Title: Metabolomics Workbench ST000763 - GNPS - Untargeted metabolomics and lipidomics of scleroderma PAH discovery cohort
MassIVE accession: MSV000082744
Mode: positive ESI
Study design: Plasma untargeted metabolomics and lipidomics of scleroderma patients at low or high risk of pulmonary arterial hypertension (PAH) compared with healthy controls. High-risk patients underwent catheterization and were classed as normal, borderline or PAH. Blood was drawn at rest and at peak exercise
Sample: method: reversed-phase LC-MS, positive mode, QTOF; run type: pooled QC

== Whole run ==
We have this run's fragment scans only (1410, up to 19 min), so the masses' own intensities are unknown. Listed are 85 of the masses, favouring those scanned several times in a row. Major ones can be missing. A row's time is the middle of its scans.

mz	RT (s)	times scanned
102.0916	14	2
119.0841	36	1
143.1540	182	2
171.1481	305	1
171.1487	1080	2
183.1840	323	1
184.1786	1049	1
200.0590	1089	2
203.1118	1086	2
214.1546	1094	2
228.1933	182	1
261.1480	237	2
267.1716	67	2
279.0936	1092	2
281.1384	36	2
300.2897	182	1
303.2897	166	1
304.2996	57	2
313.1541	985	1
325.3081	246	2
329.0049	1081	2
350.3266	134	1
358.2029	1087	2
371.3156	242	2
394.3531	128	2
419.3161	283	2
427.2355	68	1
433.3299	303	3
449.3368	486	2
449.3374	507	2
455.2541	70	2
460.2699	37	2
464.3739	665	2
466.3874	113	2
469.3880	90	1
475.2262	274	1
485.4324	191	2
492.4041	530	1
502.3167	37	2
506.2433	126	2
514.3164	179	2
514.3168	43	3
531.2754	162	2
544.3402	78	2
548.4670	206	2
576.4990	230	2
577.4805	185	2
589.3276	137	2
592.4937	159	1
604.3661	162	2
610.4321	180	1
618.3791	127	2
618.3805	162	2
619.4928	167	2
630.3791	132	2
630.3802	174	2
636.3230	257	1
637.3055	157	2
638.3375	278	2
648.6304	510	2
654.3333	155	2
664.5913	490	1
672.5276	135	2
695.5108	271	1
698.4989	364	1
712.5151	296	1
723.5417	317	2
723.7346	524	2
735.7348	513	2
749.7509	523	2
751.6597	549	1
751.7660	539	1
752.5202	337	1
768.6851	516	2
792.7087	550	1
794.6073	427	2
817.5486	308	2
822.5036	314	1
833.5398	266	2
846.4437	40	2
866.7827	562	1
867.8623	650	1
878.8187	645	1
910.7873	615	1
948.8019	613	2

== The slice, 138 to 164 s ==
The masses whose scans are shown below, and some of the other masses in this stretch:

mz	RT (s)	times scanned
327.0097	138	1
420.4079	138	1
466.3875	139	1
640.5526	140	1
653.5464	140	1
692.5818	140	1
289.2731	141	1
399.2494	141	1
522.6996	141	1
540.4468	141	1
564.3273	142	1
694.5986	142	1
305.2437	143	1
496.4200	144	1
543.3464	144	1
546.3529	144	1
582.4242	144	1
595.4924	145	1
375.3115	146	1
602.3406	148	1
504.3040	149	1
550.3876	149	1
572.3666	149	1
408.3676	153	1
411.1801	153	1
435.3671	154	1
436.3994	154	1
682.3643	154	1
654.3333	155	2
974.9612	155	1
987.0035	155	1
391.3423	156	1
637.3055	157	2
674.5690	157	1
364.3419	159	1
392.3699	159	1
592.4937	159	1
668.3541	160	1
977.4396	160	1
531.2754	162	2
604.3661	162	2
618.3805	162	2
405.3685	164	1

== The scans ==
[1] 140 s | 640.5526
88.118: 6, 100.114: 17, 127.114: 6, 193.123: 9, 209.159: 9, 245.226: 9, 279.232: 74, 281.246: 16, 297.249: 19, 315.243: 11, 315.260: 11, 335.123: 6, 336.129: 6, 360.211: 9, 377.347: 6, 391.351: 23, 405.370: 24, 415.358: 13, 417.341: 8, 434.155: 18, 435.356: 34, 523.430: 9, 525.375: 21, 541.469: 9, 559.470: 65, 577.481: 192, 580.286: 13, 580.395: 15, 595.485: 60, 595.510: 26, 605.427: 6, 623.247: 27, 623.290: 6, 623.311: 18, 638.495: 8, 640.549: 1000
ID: Ion formula probably C38H74NO6+. (p = 0.52).
Annotated peaks: 193.123 C12H17O2+; 245.226 C18H29+; 279.232 C18H31O2+; 281.246 C18H33O2+; 559.470 C36H63O4+; 577.481 C36H65O5+; 640.549 C38H74NO6+ precursor

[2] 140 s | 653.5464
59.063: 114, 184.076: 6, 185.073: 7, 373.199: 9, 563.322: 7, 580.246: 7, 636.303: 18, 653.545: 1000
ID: Ion formula probably C38H73N2O6+. This ion alone may not settle the call.

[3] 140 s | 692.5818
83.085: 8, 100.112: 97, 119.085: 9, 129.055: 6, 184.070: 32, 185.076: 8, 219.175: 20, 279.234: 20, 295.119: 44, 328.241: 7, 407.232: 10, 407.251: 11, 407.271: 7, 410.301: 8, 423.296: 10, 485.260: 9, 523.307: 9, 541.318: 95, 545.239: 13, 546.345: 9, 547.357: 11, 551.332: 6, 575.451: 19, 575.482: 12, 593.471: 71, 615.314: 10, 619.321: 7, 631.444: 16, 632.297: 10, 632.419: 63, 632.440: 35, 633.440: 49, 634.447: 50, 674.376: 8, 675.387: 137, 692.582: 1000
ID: Low-mass fragments fit 119.085 C9H11+, 100.112 C6H14N+, 83.085 C6H11+. No confident formula. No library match.

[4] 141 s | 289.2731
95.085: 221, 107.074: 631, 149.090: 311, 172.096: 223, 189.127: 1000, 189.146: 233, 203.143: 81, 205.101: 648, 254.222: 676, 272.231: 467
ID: Ion formula probably C17H37O3+. A better scan would help confirm this.

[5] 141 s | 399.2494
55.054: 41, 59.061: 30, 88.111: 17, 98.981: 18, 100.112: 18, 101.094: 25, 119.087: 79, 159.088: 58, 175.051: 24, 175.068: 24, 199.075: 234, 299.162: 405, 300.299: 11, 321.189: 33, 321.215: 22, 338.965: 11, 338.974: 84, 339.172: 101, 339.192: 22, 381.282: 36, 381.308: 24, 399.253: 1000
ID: Tentatively Tri(butoxyethyl)phosphate, CCCCOCCOP(=O)(OCCOCCCC)OCCOCCCC or a related isomer (C18H39O7P, [M+H]+).

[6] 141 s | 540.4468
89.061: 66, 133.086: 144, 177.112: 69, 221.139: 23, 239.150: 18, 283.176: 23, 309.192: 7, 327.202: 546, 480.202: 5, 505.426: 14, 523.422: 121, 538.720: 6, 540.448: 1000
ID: Likely formula C28H58O8 ([M+NH4]+, ion C28H62NO8+). (p = 0.87).
Structure candidates for C28H58O8 [M+NH4]+, most likely first: CCCCCCCCCCCCCCOCCOCCOCCOCCOCCOCCOCCO: 0.26; CCCCCCCCCCCCC(C)OCCOCCOCCOCCOCCOCCOCCO (in silico): 0.06; something else: 0.68
Annotated peaks: 283.176 C12H27O7+; 327.202 C14H31O8+; 523.422 C28H59O8+ (NH3 lost); 540.448 C28H62NO8+ precursor

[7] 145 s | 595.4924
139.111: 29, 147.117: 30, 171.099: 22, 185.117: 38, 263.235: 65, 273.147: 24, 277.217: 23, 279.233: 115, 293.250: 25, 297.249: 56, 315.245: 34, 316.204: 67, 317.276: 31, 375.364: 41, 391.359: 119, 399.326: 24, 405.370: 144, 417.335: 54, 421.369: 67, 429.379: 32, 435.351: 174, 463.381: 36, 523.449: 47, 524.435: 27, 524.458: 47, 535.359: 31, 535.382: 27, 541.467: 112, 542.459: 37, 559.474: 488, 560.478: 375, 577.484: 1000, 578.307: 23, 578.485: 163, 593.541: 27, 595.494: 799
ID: Likely formula C36H66O6 ([M+H]+, ion C36H67O6+). (p = 0.87).
Annotated peaks: 263.235 C18H31O+; 279.233 C18H31O2+; 375.364 C26H47O+; 391.359 C26H47O2+; 405.370 C27H49O2+; 421.369 C27H49O3+; 523.449 C36H59O2+; 559.474 C36H63O4+ (2 H2O lost); 560.478 C36H64O4+•; 577.484 C36H65O5+ (H2O lost); 595.494 C36H67O6+ precursor

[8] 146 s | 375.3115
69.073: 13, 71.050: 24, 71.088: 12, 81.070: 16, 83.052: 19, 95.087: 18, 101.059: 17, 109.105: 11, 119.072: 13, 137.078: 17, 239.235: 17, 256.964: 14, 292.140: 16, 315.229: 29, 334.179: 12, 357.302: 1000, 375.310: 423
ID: Likely formula C21H42O5 ([M+H]+, ion C21H43O5+). A better scan would help confirm this. (p = 0.80).
Annotated peaks: 357.302 C21H41O4+ (H2O lost); 375.310 C21H43O5+ precursor

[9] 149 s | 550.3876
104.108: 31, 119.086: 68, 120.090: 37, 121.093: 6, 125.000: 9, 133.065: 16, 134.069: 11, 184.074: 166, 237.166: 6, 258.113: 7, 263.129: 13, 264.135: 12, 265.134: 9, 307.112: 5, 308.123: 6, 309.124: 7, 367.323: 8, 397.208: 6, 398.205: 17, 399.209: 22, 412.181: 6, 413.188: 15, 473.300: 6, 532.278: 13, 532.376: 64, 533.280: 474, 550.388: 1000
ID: Fragments are those of a lysophosphatidylcholine. Mass fits LPC 20:1, C28H56NO7P, as [M+H]+.
Annotated peaks: 104.108 C5H14NO+; 119.086 C9H11+; 184.074 C5H15NO4P+; 532.376 C28H55NO6P+ (H2O lost); 550.388 C28H57NO7P+ precursor

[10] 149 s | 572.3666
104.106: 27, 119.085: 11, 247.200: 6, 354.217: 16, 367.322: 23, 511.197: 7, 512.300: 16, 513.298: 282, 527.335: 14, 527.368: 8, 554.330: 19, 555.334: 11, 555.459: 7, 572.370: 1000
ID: Elutes with scan 9, and together they fit one molecule, C28H56NO7P, as [M+H]+ there and [M+Na]+ here. The ion is then C28H56NNaO7P+.
Annotated peaks: 104.106 C5H14NO+; 354.217 C17H34NNaO3P+; 367.322 C23H43O3+; 513.298 C25H47NaO7P+ (C3H9N lost); 572.370 C28H56NNaO7P+ precursor

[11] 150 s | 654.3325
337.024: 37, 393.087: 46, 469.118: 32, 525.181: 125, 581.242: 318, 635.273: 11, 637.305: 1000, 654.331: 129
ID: [M+NH4]+ of C33H50O8P2; best candidate, uncertain: CC(C)(C)c1ccc(OP2(=O)OCC3(CO2)COP(=O)(Oc2ccc(C(C)(C)C)cc2C(C)(C)C)OC3)c(C(C)(C)C)c1. (p = 0.63).
Structure candidates for C33H50O8P2 [M+NH4]+, most likely first: CC(C)(C)c1ccc(OP2(=O)OCC3(CO2)COP(=O)(Oc2ccc(C(C)(C)C)cc2C(C)(C)C)OC3)c(C(C)(C)C)c1: 0.63; something else: 0.37
Annotated peaks: 393.087 C15H23O8P2+; 525.181 C25H35O8P2+; 581.242 C29H43O8P2+ (C4H11N lost); 637.305 C33H51O8P2+ (NH3 lost); 654.331 C33H54NO8P2+ precursor

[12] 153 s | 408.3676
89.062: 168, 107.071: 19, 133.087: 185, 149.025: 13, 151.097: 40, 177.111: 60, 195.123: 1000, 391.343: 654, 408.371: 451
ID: Tentatively 2-[2-[2-(2-tetradecoxyethoxy)ethoxy]ethoxy]ethanol, CCCCCCCCCCCCCCOCCOCCOCCOCCO or a related isomer (C22H46O5, [M+NH4]+). (p = 0.51).
Annotated peaks: 195.123 C8H19O5+; 391.343 C22H47O5+ (NH3 lost); 408.371 C22H50NO5+ precursor

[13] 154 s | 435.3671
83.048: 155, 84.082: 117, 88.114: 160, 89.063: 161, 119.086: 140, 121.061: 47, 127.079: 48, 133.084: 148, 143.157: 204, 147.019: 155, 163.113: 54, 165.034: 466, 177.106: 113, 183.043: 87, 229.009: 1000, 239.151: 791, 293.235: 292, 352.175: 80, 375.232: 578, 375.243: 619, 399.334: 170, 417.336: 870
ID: Low-mass fragments fit 163.113 C11H15O+, 119.086 C9H11+, 84.082 C5H10N+. No confident formula. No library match.

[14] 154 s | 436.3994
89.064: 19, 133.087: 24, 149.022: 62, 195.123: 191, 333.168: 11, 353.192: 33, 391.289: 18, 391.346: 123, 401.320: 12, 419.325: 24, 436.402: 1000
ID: Ion formula probably C24H54NO5+. A better scan would help confirm this.

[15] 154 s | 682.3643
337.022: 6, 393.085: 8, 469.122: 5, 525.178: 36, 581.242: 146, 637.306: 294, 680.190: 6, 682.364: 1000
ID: Mass differences fit C2H7N to 637.306. Candidate ion formulas, none certain: C35H56NO10S+ 0.12. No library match.

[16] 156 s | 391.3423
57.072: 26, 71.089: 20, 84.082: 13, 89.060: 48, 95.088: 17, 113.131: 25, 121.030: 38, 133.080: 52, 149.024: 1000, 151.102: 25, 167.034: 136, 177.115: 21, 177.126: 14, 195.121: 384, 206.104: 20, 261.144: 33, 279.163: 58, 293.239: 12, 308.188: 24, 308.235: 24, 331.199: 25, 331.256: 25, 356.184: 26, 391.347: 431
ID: Appears at about the same time as scan 12, and together they fit one molecule, C22H46O5, as [M+NH4]+ there and [M+H]+ here. So this ion is probably C22H47O5+.

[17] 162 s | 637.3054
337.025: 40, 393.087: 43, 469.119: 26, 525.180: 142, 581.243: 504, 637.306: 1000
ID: This mass peaks at the same time as that of scan 11, and together they fit one molecule, C33H50O8P2, as [M+NH4]+ there and [M+H]+ here. So this ion is probably C33H51O8P2+.
Annotated peaks: 393.087 C15H23O8P2+; 469.119 C21H27O8P2+; 525.180 C25H35O8P2+; 581.243 C29H43O8P2+ (C4H8 lost); 637.306 C33H51O8P2+ precursor

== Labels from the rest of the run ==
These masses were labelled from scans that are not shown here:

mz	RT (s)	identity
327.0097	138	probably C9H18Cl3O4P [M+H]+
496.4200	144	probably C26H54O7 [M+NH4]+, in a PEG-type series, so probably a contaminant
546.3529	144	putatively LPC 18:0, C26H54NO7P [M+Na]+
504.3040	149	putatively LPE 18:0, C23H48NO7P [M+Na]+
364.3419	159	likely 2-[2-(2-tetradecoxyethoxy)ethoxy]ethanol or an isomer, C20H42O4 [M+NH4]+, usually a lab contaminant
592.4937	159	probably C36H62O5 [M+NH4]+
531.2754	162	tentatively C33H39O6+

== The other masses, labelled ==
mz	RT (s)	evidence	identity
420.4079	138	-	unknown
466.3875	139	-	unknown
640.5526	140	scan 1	tentatively C38H74NO6+
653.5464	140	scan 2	tentatively C38H73N2O6+
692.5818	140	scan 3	unknown
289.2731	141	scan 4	tentatively C17H37O3+
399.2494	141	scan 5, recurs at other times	tentatively Tri(butoxyethyl)phosphate or an isomer, C18H39O7P [M+H]+, usually a lab contaminant (perhaps background, or a peak's tail)
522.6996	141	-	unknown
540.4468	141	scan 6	probably C28H58O8 [M+NH4]+, in a PEG-type series, so probably a contaminant
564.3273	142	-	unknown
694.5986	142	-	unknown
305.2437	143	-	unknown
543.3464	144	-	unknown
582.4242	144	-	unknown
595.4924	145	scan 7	probably C36H66O6 [M+H]+
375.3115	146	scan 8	probably C21H42O5 [M+H]+
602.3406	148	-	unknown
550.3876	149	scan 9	LPC 20:1, C28H56NO7P [M+H]+
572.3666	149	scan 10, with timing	probably [M+Na]+ of the molecule that gives 550.3876 (LPC 20:1)
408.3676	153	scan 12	tentatively 2-[2-[2-(2-tetradecoxyethoxy)ethoxy]ethoxy]ethanol or an isomer, C22H46O5 [M+NH4]+, usually a lab contaminant
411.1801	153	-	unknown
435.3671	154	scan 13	unknown
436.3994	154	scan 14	tentatively C24H54NO5+
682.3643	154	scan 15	unknown
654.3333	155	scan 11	tentatively CC(C)(C)c1ccc(OP2(=O)OCC3(CO2)COP(=O)(Oc2ccc(C(C)(C)C)cc2C(C)(C)C)OC3)c(C(C)(C)C)c1, C33H50O8P2 [M+NH4]+, usually a lab contaminant
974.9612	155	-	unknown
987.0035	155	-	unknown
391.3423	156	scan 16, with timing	probably [M+H]+ of the molecule that gives 408.3676 (C22H46O5), usually a lab contaminant
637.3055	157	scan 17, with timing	probably [M+H]+ of the molecule that gives 654.3333 (C33H50O8P2), usually a lab contaminant
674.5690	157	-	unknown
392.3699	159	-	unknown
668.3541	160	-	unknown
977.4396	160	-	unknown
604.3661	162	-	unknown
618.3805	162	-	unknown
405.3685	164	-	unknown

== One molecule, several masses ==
- At 149 s, 2 masses probably come from one molecule, LPC 20:1 (C28H56NO7P): 550.3876 [M+H]+ and 572.3666 [M+Na]+.
- At 153 s, 2 masses probably come from one molecule, tentatively 2-[2-[2-(2-tetradecoxyethoxy)ethoxy]ethoxy]ethanol or an isomer (C22H46O5), usually a lab contaminant: 408.3676 [M+NH4]+ and 391.3423 [M+H]+.
- At 155 s, 2 masses probably come from one molecule, tentatively CC(C)(C)c1ccc(OP2(=O)OCC3(CO2)COP(=O)(Oc2ccc(C(C)(C)C)cc2C(C)(C)C)OC3)c(C(C)(C)C)c1 (C33H50O8P2), usually a lab contaminant: 654.3333 [M+NH4]+ and 637.3055 [M+H]+.